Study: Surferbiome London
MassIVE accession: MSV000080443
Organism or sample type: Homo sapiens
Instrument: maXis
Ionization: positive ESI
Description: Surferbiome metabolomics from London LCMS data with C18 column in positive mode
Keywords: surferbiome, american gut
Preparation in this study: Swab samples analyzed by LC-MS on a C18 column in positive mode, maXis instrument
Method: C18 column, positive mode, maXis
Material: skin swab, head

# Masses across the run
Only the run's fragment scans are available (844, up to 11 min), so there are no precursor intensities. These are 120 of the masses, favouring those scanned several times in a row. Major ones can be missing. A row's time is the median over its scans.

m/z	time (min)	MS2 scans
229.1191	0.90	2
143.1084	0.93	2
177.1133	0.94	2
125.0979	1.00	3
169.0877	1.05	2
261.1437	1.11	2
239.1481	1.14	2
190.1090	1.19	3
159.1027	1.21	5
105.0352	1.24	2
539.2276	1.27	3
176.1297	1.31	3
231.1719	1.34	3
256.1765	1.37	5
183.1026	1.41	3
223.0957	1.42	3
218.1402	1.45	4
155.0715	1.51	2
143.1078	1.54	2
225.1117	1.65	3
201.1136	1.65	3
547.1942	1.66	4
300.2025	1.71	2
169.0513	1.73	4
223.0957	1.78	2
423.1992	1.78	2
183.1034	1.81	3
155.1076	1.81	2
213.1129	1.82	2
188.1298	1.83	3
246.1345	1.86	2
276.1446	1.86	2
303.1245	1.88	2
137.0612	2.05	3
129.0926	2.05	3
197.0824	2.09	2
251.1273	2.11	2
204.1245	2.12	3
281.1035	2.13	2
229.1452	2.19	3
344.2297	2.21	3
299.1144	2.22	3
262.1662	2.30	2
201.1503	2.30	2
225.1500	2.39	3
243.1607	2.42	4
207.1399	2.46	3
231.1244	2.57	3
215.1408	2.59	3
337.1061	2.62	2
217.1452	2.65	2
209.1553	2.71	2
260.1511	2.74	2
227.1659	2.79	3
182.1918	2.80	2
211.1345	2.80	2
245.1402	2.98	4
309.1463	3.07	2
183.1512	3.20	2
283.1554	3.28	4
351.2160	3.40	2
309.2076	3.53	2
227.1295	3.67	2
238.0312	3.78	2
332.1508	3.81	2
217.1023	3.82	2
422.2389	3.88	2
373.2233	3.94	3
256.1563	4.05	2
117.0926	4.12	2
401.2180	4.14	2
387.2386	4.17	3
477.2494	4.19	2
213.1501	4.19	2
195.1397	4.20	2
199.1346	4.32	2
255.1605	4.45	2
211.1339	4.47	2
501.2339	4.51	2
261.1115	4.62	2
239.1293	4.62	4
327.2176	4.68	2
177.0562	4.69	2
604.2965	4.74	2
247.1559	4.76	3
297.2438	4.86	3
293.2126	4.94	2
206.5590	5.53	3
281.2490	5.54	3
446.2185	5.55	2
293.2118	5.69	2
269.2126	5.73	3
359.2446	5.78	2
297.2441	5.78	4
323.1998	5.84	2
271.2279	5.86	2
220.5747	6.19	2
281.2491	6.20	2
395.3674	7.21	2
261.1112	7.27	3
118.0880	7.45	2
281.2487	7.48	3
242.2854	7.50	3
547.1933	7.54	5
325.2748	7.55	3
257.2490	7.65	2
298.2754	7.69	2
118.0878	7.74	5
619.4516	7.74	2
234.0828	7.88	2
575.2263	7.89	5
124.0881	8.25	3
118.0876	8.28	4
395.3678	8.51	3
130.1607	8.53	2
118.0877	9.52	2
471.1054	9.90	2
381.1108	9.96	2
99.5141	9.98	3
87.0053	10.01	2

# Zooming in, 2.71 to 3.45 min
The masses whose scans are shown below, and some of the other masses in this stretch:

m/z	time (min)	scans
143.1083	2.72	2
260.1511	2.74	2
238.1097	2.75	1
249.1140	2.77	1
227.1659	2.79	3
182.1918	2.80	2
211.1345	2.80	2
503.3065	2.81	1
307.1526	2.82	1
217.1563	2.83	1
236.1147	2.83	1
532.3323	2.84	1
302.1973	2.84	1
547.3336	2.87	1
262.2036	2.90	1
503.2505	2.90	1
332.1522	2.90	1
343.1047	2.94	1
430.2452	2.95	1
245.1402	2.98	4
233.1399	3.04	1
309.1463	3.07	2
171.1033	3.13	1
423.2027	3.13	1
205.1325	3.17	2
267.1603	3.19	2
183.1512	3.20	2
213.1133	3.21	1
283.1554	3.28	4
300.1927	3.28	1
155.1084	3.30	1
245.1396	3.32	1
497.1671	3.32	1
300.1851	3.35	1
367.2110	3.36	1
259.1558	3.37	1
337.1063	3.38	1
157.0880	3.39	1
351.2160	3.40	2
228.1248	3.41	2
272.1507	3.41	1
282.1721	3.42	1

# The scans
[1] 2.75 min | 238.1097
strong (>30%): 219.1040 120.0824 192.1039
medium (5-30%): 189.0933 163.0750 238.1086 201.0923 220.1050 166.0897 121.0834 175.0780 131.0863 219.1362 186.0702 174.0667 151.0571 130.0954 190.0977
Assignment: Neutral losses: CH2O2 to 192.1039.

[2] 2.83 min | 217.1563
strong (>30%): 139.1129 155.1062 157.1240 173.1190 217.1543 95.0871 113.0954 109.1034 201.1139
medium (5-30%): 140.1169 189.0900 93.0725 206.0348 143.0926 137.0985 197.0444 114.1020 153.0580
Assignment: Ion formula probably C10H21N2O3+. A better scan would help confirm this. Much of the strong signal is not assigned to this ion.

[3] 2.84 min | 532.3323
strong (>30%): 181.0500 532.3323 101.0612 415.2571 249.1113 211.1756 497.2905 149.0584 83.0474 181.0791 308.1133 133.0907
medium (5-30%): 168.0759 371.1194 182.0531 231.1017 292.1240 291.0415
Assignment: Neutral losses: H2O + NH3 to 497.2905.

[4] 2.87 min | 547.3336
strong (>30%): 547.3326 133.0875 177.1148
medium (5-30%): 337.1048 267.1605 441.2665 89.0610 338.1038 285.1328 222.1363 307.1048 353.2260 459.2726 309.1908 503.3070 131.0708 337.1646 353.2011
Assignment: Ion formula probably C24H51O13+. This ion alone may not settle the call.

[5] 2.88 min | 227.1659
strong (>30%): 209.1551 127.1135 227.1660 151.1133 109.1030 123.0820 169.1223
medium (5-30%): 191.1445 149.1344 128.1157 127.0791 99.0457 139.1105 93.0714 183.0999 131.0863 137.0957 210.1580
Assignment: Neutral losses: H2O to 209.1551, 2 H2O to 191.1445. Low-mass fragments fit 169.1223 C10H17O2+.

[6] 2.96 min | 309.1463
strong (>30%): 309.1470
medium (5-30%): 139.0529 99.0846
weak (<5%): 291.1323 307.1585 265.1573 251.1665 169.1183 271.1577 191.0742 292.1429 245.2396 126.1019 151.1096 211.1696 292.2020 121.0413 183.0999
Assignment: Not annotated.

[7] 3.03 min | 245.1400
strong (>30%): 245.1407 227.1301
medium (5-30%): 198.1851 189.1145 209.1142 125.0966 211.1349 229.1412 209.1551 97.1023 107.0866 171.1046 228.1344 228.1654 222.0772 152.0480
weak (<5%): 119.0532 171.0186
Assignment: Unassigned.

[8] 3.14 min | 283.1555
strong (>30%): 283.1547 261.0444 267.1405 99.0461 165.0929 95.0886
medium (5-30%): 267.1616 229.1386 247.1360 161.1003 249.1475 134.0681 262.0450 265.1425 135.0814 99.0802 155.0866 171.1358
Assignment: Ion formula probably C15H23O5+. A better scan would help confirm this. Much of the strong signal is not assigned to this ion.

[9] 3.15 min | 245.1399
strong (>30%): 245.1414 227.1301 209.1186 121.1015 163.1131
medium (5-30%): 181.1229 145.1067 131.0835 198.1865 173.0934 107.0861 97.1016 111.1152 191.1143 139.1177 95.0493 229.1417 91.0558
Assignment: Neutral losses: 2 H2O to 209.1186, CH2O2 + H2O to 181.1229. Low-mass fragments fit 121.1015 C9H13+, 107.0861 C8H11+, 97.1016 C7H13+, 95.0493 C6H7O+.

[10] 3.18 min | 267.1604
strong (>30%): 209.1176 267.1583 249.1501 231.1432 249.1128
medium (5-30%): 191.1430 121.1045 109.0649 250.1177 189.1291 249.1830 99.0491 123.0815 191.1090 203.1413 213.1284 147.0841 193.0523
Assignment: Composition C15H23O4+; not identified further. A better scan would help confirm this.

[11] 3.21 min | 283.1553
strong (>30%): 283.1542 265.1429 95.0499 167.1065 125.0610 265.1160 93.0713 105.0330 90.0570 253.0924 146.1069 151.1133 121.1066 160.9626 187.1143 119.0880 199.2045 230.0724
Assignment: Ion formula probably C15H23O5+. Much of the strong signal is not assigned to this ion.

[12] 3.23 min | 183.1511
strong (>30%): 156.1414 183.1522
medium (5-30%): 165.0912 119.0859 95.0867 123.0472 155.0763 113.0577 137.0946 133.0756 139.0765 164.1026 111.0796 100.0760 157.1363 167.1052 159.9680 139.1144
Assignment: Low-mass fragments fit 100.0760 C5H10NO+.

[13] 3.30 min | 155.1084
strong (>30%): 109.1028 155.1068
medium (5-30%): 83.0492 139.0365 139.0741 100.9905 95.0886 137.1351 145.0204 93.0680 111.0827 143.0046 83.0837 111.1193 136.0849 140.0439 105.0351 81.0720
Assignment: Neutral losses: CH2O2 to 109.1028. Low-mass fragments fit 83.0492 C5H7O+.

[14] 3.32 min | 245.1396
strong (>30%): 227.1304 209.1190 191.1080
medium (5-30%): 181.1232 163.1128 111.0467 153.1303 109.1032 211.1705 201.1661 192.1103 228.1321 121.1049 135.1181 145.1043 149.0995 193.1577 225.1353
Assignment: Ion formula probably C12H21O5+. A better scan would help confirm this.

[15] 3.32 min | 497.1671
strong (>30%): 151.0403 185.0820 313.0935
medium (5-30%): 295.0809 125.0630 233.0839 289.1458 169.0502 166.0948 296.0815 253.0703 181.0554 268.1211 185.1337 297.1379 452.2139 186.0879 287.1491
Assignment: Ion formula probably C23H29O12+. A better scan would help confirm this.

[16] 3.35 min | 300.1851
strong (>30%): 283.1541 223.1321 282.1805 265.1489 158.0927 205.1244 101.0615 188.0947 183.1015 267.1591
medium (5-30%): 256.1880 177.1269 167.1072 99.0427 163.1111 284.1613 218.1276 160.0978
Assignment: Unknown.

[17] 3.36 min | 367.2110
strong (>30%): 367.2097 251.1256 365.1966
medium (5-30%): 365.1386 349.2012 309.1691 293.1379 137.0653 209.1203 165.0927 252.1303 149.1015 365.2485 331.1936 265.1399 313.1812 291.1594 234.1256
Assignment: Ion formula probably C18H32NaO6+. A better scan would help confirm this.

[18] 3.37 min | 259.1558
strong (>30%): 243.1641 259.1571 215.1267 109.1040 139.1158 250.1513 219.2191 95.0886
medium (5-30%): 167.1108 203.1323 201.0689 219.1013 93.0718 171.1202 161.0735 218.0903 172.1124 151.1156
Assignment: Low-mass fragments fit 172.1124 C12H14N+.

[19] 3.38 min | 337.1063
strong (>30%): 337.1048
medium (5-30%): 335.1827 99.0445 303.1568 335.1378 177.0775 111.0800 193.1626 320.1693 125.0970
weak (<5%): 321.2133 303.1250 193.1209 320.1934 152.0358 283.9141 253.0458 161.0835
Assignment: Ion formula probably C18H18NaO5+. This ion alone may not settle the call.

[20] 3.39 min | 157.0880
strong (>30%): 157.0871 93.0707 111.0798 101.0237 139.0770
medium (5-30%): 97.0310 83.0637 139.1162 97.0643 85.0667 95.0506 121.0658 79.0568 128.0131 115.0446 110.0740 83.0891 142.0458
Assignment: Neutral losses: H2O to 139.0770, 2 H2O to 121.0658, C4H8 to 101.0237, CH2O2 + H2O to 93.0707. Low-mass fragments fit 101.0237 C4H5O3+.

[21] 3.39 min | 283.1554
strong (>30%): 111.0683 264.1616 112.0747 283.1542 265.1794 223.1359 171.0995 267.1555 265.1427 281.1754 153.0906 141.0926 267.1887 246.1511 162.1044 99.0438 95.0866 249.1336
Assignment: Ion formula probably C15H23O5+. A better scan would help confirm this. Much of the strong signal is not assigned to this ion.

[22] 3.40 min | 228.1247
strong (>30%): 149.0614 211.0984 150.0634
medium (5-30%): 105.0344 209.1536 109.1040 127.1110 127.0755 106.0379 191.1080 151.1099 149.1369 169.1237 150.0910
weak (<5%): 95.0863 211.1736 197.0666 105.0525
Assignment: Composition C11H18NO4+; not identified further. A better scan would help confirm this. Much of the strong signal is not assigned to this ion.

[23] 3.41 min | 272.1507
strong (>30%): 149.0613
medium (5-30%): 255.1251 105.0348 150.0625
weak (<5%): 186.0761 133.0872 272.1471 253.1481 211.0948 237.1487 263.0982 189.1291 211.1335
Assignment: Ion formula probably C13H22NO5+. A better scan would help confirm this. Much of the strong signal is not assigned to this ion.

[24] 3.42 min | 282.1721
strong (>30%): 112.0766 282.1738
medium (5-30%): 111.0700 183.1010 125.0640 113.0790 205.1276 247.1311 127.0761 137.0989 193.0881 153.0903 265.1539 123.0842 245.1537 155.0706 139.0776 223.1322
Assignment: Low-mass fragments fit 155.0706 C8H11O3+.

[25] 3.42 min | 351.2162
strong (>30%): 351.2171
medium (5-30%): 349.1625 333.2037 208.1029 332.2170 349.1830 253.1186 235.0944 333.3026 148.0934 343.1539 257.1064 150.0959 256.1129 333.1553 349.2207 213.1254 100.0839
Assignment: Ion formula probably C20H31O5+. A better scan would help confirm this.

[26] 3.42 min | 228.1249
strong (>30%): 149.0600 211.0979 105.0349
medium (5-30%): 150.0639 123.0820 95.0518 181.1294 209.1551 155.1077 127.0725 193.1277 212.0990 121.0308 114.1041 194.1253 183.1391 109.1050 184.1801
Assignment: Ion formula probably C11H18NO4+. A better scan would help confirm this.

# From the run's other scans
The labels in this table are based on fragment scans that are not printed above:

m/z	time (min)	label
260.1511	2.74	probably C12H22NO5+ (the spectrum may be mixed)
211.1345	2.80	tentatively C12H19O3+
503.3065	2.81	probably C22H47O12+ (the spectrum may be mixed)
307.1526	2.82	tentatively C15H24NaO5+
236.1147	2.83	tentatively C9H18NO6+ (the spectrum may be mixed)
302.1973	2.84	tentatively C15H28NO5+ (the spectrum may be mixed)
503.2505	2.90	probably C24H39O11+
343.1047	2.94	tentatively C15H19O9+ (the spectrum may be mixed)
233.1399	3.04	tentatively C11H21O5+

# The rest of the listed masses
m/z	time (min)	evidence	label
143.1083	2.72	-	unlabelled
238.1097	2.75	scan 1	unlabelled
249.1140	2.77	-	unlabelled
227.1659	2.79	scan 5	unlabelled
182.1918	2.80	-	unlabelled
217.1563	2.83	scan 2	tentatively C10H21N2O3+ (the spectrum may be mixed)
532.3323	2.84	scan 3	unlabelled
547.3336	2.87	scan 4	tentatively C24H51O13+
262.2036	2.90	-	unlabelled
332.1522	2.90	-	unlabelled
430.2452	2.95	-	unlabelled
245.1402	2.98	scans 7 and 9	unlabelled
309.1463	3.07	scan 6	unlabelled
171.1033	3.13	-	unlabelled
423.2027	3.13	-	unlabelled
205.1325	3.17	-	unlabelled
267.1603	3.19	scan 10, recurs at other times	probably C15H23O4+ (perhaps background, or a peak's tail)
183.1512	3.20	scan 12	unlabelled
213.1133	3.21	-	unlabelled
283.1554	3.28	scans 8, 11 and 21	tentatively C15H23O5+ (the spectrum may be mixed)
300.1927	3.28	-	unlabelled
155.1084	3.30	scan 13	unlabelled
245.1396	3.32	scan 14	tentatively C12H21O5+
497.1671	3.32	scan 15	tentatively C23H29O12+
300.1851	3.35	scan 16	unlabelled
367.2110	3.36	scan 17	tentatively C18H32NaO6+
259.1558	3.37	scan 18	unlabelled
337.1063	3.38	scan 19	tentatively C18H18NaO5+
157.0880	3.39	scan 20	unlabelled
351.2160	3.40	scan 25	tentatively C20H31O5+
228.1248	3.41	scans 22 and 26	probably C11H18NO4+ (the spectrum may be mixed)
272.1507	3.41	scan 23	tentatively C13H22NO5+ (the spectrum may be mixed)
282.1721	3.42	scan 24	unlabelled